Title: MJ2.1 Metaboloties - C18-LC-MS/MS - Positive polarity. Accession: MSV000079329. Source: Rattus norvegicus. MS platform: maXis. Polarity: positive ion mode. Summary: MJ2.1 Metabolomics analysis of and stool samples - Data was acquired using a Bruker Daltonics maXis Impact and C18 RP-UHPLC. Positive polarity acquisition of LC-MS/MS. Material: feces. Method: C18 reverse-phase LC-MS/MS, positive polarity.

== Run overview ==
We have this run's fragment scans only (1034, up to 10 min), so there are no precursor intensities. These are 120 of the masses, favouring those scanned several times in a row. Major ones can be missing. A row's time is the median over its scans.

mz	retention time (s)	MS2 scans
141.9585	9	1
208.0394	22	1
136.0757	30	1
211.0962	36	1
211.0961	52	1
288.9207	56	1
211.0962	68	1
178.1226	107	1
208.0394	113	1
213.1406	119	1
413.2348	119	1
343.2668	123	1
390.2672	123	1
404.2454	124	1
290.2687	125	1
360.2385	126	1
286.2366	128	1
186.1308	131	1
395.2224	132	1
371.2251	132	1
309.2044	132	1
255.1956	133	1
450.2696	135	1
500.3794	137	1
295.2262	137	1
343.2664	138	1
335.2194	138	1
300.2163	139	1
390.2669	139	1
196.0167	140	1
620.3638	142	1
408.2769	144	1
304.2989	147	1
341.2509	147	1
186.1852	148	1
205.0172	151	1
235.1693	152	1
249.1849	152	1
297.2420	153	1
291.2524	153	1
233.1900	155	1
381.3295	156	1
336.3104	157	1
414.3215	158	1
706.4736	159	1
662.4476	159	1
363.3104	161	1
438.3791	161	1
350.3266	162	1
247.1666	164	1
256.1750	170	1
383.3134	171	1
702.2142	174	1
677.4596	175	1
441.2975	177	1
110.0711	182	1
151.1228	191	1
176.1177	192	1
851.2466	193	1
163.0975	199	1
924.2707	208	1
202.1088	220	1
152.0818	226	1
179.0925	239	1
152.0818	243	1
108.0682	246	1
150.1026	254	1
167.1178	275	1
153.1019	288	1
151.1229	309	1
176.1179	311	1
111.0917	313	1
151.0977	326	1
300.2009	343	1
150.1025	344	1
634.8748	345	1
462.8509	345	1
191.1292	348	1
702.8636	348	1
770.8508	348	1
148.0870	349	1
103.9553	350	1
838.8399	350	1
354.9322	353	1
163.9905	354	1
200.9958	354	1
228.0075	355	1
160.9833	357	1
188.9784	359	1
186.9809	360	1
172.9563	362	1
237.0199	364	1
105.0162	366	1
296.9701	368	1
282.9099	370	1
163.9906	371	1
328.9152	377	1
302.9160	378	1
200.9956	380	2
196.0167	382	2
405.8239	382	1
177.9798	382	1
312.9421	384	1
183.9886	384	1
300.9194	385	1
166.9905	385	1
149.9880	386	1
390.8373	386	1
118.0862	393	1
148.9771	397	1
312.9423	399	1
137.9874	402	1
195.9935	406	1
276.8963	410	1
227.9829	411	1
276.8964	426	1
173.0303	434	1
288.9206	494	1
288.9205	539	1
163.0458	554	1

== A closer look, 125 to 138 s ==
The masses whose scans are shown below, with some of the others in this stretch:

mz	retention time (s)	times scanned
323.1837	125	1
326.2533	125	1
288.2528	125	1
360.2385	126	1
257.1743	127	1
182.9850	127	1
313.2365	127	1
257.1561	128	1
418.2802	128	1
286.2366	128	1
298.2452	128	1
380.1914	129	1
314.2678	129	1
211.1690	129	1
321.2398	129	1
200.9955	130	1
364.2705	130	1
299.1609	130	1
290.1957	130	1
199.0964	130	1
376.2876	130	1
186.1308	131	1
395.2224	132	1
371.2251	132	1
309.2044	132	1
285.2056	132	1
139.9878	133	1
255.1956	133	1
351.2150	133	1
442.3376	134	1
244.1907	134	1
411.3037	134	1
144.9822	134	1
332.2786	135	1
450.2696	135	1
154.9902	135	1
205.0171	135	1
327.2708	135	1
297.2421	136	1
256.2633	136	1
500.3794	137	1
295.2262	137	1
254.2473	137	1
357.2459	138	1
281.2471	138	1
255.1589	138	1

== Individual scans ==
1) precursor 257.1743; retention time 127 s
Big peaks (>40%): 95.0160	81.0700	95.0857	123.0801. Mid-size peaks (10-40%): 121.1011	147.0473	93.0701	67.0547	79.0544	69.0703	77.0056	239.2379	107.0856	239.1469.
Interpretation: Ion formula C14H25O4+; adduct and structure open. Estimated probability 0.94.
Peak assignments: 67.0547 C5H7+; 69.0703 C5H9+; 79.0544 C6H7+; 81.0700 C6H9+; 93.0701 C7H9+; 95.0857 C7H11+; 107.0856 C8H11+; 121.1011 C9H13+; 123.0801 C8H11O+

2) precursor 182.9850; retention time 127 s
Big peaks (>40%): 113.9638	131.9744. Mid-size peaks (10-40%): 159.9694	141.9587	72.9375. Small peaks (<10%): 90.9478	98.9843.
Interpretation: Reads as inorganic or metal-containing ion. Estimated probability 0.80.

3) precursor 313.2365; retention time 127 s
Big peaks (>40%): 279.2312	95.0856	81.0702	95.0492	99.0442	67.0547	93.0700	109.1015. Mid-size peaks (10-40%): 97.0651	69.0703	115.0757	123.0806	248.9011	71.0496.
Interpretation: Ion formula C18H33O4+; adduct and structure open. Estimated probability 1.00.
Peak assignments: 67.0547 C5H7+; 69.0703 C5H9+; 71.0496 C4H7O+; 81.0702 C6H9+; 93.0700 C7H9+; 95.0492 C6H7O+; 95.0856 C7H11+; 97.0651 C6H9O+; 99.0442 C5H7O2+; 109.1015 C8H13+; 115.0757 C6H11O2+; 123.0806 C8H11O+

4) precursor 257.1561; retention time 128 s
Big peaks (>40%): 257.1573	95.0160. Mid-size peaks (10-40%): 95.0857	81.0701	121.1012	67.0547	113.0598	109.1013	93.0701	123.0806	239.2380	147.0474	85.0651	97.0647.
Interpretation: Ranked ion formulas (unconfirmed): C14H25O2S+, score 0.86. Under C14H25O2S+: fragments: 147.0474 C6H11O2S+, 123.0806 C8H11O+, 121.1012 C9H13+, 113.0598 C6H9O2+, 109.1013 C8H13+, 97.0647 C6H9O+, 95.0857 C7H11+, 95.0160 C2H7O2S+, 93.0701 C7H9+, 85.0651 C5H9O+, 81.0701 C6H9+, 67.0547 C5H7+. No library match.

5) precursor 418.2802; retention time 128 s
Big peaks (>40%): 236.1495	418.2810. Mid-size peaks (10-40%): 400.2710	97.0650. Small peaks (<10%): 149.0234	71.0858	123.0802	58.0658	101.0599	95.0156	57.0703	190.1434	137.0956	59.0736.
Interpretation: Tentative composition C21H40NO7+. Estimated probability 0.57.
Peak assignments: 57.0703 C4H9+; 58.0658 C3H8N+; 71.0858 C5H11+; 97.0650 C6H9O+; 101.0599 C5H9O2+; 123.0802 C8H11O+; 137.0956 C9H13O+; 149.0234 C8H5O3+; 190.1434 C9H20NO3+; 236.1495 C10H22NO5+; 400.2710 C21H38NO6+ (loss of H2O); 418.2810 C21H40NO7+ precursor

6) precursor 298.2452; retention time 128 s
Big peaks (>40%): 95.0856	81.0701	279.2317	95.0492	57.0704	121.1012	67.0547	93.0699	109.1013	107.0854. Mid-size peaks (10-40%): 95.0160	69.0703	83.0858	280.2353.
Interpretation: Fragments with one fitting formula: 95.0856 C7H11+, 95.0492 C6H7O+, 93.0699 C7H9+, 83.0858 C6H11+, 81.0701 C6H9+, 69.0703 C5H9+, 67.0547 C5H7+, 57.0704 C4H9+. Formula: undetermined. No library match.

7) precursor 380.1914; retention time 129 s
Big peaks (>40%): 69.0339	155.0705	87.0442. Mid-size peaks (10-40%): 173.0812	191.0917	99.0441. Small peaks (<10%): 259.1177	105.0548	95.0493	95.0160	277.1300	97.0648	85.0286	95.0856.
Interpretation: Tentatively CC(O)CC(=O)OC(C)CC(=O)OC(C)CC(=O)OC(C)CC(=O)O (C16H26O9, [M+NH4]+). Estimated probability 0.55.
Peak assignments: 69.0339 C4H5O+; 85.0286 C4H5O2+; 87.0442 C4H7O2+; 95.0493 C6H7O+; 95.0856 C7H11+; 97.0648 C6H9O+; 99.0441 C5H7O2+; 105.0548 C4H9O3+; 155.0705 C8H11O3+; 173.0812 C8H13O4+; 191.0917 C8H15O5+; 259.1177 C12H19O6+
Possible structures for C16H26O9 [M+NH4]+ (probability): CC(O)CC(=O)OC(C)CC(=O)OC(C)CC(=O)OC(C)CC(=O)O 0.55; CCC(O)C(=O)OC(CC)C(=O)OC(CC)C(=O)OC(CC)C(=O)O 0.05; none of these 0.40

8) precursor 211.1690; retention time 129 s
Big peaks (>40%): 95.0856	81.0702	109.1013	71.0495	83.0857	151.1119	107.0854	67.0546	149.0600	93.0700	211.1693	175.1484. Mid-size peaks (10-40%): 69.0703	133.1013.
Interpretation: Likely the lipid FA 13:1;O (C13H24O3, [M+H-H2O]+). Estimated probability 0.71.
Peak assignments: 67.0546 C5H7+; 69.0703 C5H9+; 71.0495 C4H7O+; 81.0702 C6H9+; 83.0857 C6H11+; 93.0700 C7H9+; 95.0856 C7H11+; 107.0854 C8H11+; 109.1013 C8H13+; 133.1013 C10H13+; 151.1119 C10H15O+ (loss of C3H8O); 175.1484 C13H19+ (loss of 2 H2O); 211.1693 C13H23O2+ precursor

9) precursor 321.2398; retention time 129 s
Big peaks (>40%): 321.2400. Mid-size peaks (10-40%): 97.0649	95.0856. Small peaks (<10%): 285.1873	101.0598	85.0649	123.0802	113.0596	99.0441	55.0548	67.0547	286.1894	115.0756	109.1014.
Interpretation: Tentative composition C18H34NaO3+. The call may need more than this one scan. Estimated probability 0.54.
Peak assignments: 55.0548 C4H7+; 67.0547 C5H7+; 85.0649 C5H9O+; 95.0856 C7H11+; 97.0649 C6H9O+; 99.0441 C5H7O2+; 101.0598 C5H9O2+; 109.1014 C8H13+; 113.0596 C6H9O2+; 115.0756 C6H11O2+; 123.0802 C8H11O+; 321.2400 C18H34NaO3+ precursor
Possible structures for C18H34O3 [M+Na]+ (probability): FA 18:1+1O, CCCCCCCCC1OC1CCCCCCCC(=O)O 0.13; none of these 0.87

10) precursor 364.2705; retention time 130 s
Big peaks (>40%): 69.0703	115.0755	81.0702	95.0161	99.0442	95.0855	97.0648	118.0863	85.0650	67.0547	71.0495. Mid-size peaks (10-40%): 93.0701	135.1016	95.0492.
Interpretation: Ion formula C18H38NO6+; adduct and structure open. Estimated probability 0.99.
Peak assignments: 67.0547 C5H7+; 69.0703 C5H9+; 71.0495 C4H7O+; 81.0702 C6H9+; 85.0650 C5H9O+; 93.0701 C7H9+; 95.0492 C6H7O+; 95.0855 C7H11+; 97.0648 C6H9O+; 99.0442 C5H7O2+; 115.0755 C6H11O2+; 135.1016 C6H15O3+

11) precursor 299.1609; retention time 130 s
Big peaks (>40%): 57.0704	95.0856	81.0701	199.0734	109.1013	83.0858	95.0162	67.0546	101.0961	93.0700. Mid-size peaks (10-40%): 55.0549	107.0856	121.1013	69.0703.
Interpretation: Fragments with one fitting formula: 121.1013 C9H13+, 109.1013 C8H13+, 107.0856 C8H11+, 101.0961 C6H13O+, 95.0856 C7H11+, 93.0700 C7H9+, 83.0858 C6H11+, 81.0701 C6H9+, 69.0703 C5H9+, 67.0546 C5H7+, 57.0704 C4H9+, 55.0549 C4H7+. Ranked ion formulas (unconfirmed): C12H28O6P+, score 0.11. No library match.

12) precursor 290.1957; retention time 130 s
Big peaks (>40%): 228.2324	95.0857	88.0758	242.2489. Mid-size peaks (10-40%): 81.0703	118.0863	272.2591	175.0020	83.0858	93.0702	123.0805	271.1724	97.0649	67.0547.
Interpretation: Tentative composition C14H28NO5+. Estimated probability 0.57.
Peak assignments: 67.0547 C5H7+; 81.0703 C6H9+; 83.0858 C6H11+; 88.0758 C4H10NO+; 93.0702 C7H9+; 95.0857 C7H11+; 97.0649 C6H9O+; 118.0863 C5H12NO2+; 123.0805 C8H11O+

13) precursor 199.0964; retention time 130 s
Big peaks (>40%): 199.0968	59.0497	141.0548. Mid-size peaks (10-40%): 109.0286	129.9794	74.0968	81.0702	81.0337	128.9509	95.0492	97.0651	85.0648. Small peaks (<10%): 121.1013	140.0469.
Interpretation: Likely formula C10H14O4 ([M+H]+, ion C10H15O4+). Estimated probability 0.78.
Peak assignments: 59.0497 C3H7O+; 81.0337 C5H5O+; 81.0702 C6H9+; 85.0648 C5H9O+; 95.0492 C6H7O+; 97.0651 C6H9O+; 109.0286 C6H5O2+ (loss of C4H10O2); 121.1013 C9H13+ (loss of CH2O4); 140.0469 C7H8O3+•; 141.0548 C7H9O3+ (loss of C3H6O); 199.0968 C10H15O4+ precursor

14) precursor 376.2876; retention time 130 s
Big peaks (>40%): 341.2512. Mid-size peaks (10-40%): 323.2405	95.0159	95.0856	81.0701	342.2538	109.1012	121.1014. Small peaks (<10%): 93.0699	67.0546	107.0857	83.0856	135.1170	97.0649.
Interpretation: Losses from the precursor: H2O + NH3 to 341.2512. Ranked ion formulas (unconfirmed): C20H42NO3S+, score 0.60. The first would be C20H41NO3S as [M+H]+. Under C20H42NO3S+: assigned product ions: 341.2512 C20H37O2S+, 323.2405 C20H35OS+, 135.1170 C10H15+, 121.1014 C9H13+, 109.1012 C8H13+, 107.0857 C8H11+, 97.0649 C6H9O+, 95.0856 C7H11+, 95.0159 C2H7O2S+, 93.0699 C7H9+, 83.0856 C6H11+, 81.0701 C6H9+, 67.0546 C5H7+. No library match.

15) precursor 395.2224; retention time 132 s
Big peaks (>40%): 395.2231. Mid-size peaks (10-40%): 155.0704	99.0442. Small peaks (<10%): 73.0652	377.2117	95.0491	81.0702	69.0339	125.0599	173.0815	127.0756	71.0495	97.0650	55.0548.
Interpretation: Formula only (level 4): ion C25H31O4+; adduct uncertain.
Peak assignments: 55.0548 C4H7+; 69.0339 C4H5O+; 71.0495 C4H7O+; 73.0652 C4H9O+; 81.0702 C6H9+; 95.0491 C6H7O+; 97.0650 C6H9O+; 99.0442 C5H7O2+; 125.0599 C7H9O2+; 127.0756 C7H11O2+; 155.0704 C8H11O3+; 173.0815 C8H13O4+; 377.2117 C25H29O3+ (loss of H2O); 395.2231 C25H31O4+ precursor

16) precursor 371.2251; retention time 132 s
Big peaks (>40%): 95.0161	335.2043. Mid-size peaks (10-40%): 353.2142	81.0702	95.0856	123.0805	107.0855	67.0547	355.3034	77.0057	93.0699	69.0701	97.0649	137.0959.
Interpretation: Losses from the precursor: H2O to 353.2142, 2 H2O to 335.2043. Ranked ion formulas (unconfirmed): C20H35O4S+, score 0.75. Under C20H35O4S+: peaks explained: 353.2142 C20H33O3S+, 335.2043 C20H31O2S+, 137.0959 C9H13O+, 123.0805 C8H11O+, 107.0855 C8H11+, 97.0649 C6H9O+, 95.0856 C7H11+, 95.0161 C2H7O2S+, 93.0699 C7H9+, 81.0702 C6H9+, 77.0057 C2H5OS+, 69.0701 C5H9+, 67.0547 C5H7+. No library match.

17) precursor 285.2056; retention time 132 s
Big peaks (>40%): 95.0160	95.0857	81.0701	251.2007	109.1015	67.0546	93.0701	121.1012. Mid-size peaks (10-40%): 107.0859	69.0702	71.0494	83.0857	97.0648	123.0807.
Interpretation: Ion formula C16H29O4+; adduct and structure open. Estimated probability 0.98.
Peak assignments: 67.0546 C5H7+; 69.0702 C5H9+; 71.0494 C4H7O+; 81.0701 C6H9+; 83.0857 C6H11+; 93.0701 C7H9+; 95.0857 C7H11+; 97.0648 C6H9O+; 107.0859 C8H11+; 109.1015 C8H13+; 121.1012 C9H13+; 123.0807 C8H11O+

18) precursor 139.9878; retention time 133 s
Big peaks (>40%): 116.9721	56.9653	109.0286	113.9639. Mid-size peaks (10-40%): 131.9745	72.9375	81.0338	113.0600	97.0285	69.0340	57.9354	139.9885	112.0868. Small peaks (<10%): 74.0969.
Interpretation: Reads as inorganic or metal-containing ion. This scan alone may not settle the call. Estimated probability 0.78.

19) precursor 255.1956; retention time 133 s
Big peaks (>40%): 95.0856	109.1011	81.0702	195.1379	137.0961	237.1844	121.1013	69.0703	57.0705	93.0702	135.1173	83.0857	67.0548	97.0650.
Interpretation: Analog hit: 8-hydroxy-8-(3-octyloxiran-2-yl)octanoic acid | CCCCCCCCC1OC1C(O)CCCCCCC(=O)O | [M+H-H2O]+ | delta -42.0470 | -C3H6. 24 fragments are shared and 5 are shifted. Ion formula C15H27O3+. The formula is firmer than the structure.
Peak assignments: 57.0705 C4H9+; 67.0548 C5H7+; 69.0703 C5H9+; 81.0702 C6H9+; 83.0857 C6H11+; 93.0702 C7H9+; 95.0856 C7H11+; 97.0650 C6H9O+; 109.1011 C8H13+; 121.1013 C9H13+; 135.1173 C10H15+; 137.0961 C9H13O+; 237.1844 C15H25O2+ (loss of H2O)

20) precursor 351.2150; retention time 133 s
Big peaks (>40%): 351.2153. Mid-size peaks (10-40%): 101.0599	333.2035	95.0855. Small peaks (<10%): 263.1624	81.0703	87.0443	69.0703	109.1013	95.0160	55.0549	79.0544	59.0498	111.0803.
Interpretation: Tentative composition C20H31O5+. The call may need more than this one scan. Estimated probability 0.65.
Peak assignments: 55.0549 C4H7+; 59.0498 C3H7O+; 69.0703 C5H9+; 79.0544 C6H7+; 81.0703 C6H9+; 87.0443 C4H7O2+; 95.0855 C7H11+; 101.0599 C5H9O2+; 109.1013 C8H13+; 111.0803 C7H11O+; 351.2153 C20H31O5+ precursor

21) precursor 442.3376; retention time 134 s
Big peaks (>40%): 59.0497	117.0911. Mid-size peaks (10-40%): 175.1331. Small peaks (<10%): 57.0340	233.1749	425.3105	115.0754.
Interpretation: [M+NH4]+ of C21H44O8: PPG (7), CC(O)COC(C)COC(C)COC(C)COC(C)COC(C)COC(C)CO, or an isomer much like it. Estimated probability 0.97. Likely class: Organooxygen compounds.
Peak assignments: 57.0340 C3H5O+; 59.0497 C3H7O+; 115.0754 C6H11O2+; 117.0911 C6H13O2+; 175.1331 C9H19O3+; 233.1749 C12H25O4+; 425.3105 C21H45O8+ (loss of NH3)
Possible structures for C21H44O8 [M+NH4]+ (probability): PPG (7), CC(O)COC(C)COC(C)COC(C)COC(C)COC(C)COC(C)CO 0.43; CC(O)COCC(C)OCC(C)OCC(C)OCC(C)OCC(C)OCC(C)O 0.03; none of these 0.54

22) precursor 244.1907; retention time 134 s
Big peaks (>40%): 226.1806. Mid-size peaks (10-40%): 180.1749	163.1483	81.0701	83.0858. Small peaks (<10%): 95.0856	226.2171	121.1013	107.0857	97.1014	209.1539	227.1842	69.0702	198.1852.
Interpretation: Likely formula C13H25NO3 ([M+H]+, ion C13H26NO3+). Estimated probability 0.97. Likely class: Fatty Acyls.
Peak assignments: 69.0702 C5H9+; 81.0701 C6H9+; 83.0858 C6H11+; 95.0856 C7H11+; 97.1014 C7H13+; 107.0857 C8H11+; 121.1013 C9H13+; 163.1483 C12H19+; 180.1749 C12H22N+ (loss of CH2O2 + H2O); 198.1852 C12H24NO+ (loss of CH2O2); 209.1539 C13H21O2+ (loss of H2O + NH3); 226.1806 C13H24NO2+ (loss of H2O)
Possible structures for C13H25NO3 [M+H]+ (probability): 13-amino-13-oxotridecanoic acid, NC(=O)CCCCCCCCCCCC(=O)O (in silico) 0.21; none of these 0.79

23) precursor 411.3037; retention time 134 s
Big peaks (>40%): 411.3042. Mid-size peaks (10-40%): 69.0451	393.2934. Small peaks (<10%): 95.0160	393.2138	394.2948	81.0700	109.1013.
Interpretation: Losses from the precursor: H2O to 393.2934. Fragments with one fitting formula: 109.1013 C8H13+, 81.0700 C6H9+, 69.0451 C3H5N2+. Ranked ion formulas (unconfirmed): C23H43N2O2S+, score 0.43. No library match.

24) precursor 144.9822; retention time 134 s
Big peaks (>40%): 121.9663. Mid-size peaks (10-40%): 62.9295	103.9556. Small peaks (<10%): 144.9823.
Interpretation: Reads as inorganic or metal-containing ion. Estimated probability 0.80.

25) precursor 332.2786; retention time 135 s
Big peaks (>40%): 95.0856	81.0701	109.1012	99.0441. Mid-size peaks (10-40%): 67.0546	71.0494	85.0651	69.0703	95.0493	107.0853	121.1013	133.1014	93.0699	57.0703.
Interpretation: Likely formula C18H34O4 ([M+NH4]+, ion C18H38NO4+). Estimated probability 0.96.
Peak assignments: 57.0703 C4H9+; 67.0546 C5H7+; 69.0703 C5H9+; 71.0494 C4H7O+; 81.0701 C6H9+; 85.0651 C5H9O+; 93.0699 C7H9+; 95.0493 C6H7O+; 95.0856 C7H11+; 99.0441 C5H7O2+; 107.0853 C8H11+; 109.1012 C8H13+; 121.1013 C9H13+; 133.1014 C10H13+

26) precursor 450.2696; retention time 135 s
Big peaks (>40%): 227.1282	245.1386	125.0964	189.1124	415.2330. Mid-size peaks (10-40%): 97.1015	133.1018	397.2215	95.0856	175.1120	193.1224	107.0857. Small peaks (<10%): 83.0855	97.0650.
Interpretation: Tentative composition C21H40NO9+.
Peak assignments: 83.0855 C6H11+; 95.0856 C7H11+; 97.0650 C6H9O+; 97.1015 C7H13+; 107.0857 C8H11+; 125.0964 C8H13O+; 133.1018 C10H13+; 175.1120 C12H15O+; 189.1124 C9H17O4+; 193.1224 C12H17O2+; 227.1282 C12H19O4+; 245.1386 C12H21O5+; 397.2215 C21H33O7+ (loss of 2 H2O + NH3); 415.2330 C21H35O8+ (loss of H2O + NH3)

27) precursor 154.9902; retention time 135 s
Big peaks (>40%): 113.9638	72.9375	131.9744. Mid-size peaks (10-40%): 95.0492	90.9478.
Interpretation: Reads as inorganic or metal-containing ion. Estimated probability 0.80.

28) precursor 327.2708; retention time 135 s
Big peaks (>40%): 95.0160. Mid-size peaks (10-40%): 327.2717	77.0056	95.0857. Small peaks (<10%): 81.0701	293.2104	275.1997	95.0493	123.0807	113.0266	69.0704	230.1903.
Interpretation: Fragments with one fitting formula: 123.0807 C8H11O+, 95.0857 C7H11+, 95.0493 C6H7O+, 81.0701 C6H9+. Formula: undetermined. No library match.

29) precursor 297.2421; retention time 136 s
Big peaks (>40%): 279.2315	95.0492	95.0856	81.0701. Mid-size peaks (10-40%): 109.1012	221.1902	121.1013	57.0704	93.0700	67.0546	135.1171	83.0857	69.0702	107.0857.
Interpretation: Elutes with scan 25, and the two masses fit one molecule, C18H34O4, as [M+NH4]+ there and [M+H-H2O]+ here. So this ion is probably C18H33O3+.
Peak assignments: 57.0704 C4H9+; 67.0546 C5H7+; 69.0702 C5H9+; 81.0701 C6H9+; 83.0857 C6H11+; 93.0700 C7H9+; 95.0492 C6H7O+; 95.0856 C7H11+; 107.0857 C8H11+; 109.1012 C8H13+; 121.1013 C9H13+; 135.1171 C10H15+; 221.1902 C15H25O+ (loss of C3H8O2); 279.2315 C18H31O2+ (loss of H2O)

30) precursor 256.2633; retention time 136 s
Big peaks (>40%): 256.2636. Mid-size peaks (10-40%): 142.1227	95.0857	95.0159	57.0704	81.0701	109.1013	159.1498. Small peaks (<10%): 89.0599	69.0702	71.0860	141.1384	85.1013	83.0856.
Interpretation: Likely formula C16H33NO ([M+H]+, ion C16H34NO+). Estimated probability 0.79.
Peak assignments: 57.0704 C4H9+; 69.0702 C5H9+; 71.0860 C5H11+; 81.0701 C6H9+; 83.0856 C6H11+; 85.1013 C6H13+; 95.0857 C7H11+; 109.1013 C8H13+; 142.1227 C8H16NO+; 256.2636 C16H34NO+ precursor

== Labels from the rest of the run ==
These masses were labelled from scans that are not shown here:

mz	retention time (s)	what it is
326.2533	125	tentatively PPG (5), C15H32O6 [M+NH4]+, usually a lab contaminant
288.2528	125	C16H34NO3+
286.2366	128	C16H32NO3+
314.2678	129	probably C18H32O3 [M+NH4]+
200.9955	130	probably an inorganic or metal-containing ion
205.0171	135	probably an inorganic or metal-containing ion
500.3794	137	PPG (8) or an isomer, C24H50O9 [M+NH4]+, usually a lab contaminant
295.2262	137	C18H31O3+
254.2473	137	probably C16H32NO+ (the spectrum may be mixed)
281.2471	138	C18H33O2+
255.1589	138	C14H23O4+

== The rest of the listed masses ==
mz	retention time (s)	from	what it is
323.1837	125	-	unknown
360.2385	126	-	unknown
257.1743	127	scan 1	C14H25O4+
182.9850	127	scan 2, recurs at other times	probably an inorganic or metal-containing ion (perhaps background, or a peak's tail)
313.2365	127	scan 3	C18H33O4+
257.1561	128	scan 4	unknown
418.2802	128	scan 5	tentatively C21H40NO7+
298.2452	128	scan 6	unknown
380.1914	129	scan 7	tentatively CC(O)CC(=O)OC(C)CC(=O)OC(C)CC(=O)OC(C)CC(=O)O, C16H26O9 [M+NH4]+
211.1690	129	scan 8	likely FA 13:1;O, C13H24O3 [M+H-H2O]+
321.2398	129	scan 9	tentatively C18H34NaO3+
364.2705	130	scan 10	C18H38NO6+
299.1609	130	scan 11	unknown
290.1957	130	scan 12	tentatively C14H28NO5+
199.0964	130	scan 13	probably C10H14O4 [M+H]+
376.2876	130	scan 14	unknown
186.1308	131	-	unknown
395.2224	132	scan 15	C25H31O4+
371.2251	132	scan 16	unknown
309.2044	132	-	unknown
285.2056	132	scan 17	C16H29O4+
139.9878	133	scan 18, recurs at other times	probably an inorganic or metal-containing ion (perhaps background, or a peak's tail)
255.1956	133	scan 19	C15H27O3+
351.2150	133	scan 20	tentatively C20H31O5+
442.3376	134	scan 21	PPG (7) or an isomer, C21H44O8 [M+NH4]+, usually a lab contaminant
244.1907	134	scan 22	probably C13H25NO3 [M+H]+
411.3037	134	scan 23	unknown
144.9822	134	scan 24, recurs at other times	probably an inorganic or metal-containing ion (perhaps background, or a peak's tail)
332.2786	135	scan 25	probably C18H34O4 [M+NH4]+
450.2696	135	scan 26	tentatively C21H40NO9+
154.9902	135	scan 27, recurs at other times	probably an inorganic or metal-containing ion (perhaps background, or a peak's tail)
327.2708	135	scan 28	unknown
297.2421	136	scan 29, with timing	probably [M+H-H2O]+ of the molecule that gives 332.2786 (C18H34O4)
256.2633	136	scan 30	probably C16H33NO [M+H]+
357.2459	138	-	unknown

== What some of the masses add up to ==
- At 135 s, 2 masses probably come from one molecule, C18H34O4: 332.2786 [M+NH4]+ and 297.2421 [M+H-H2O]+.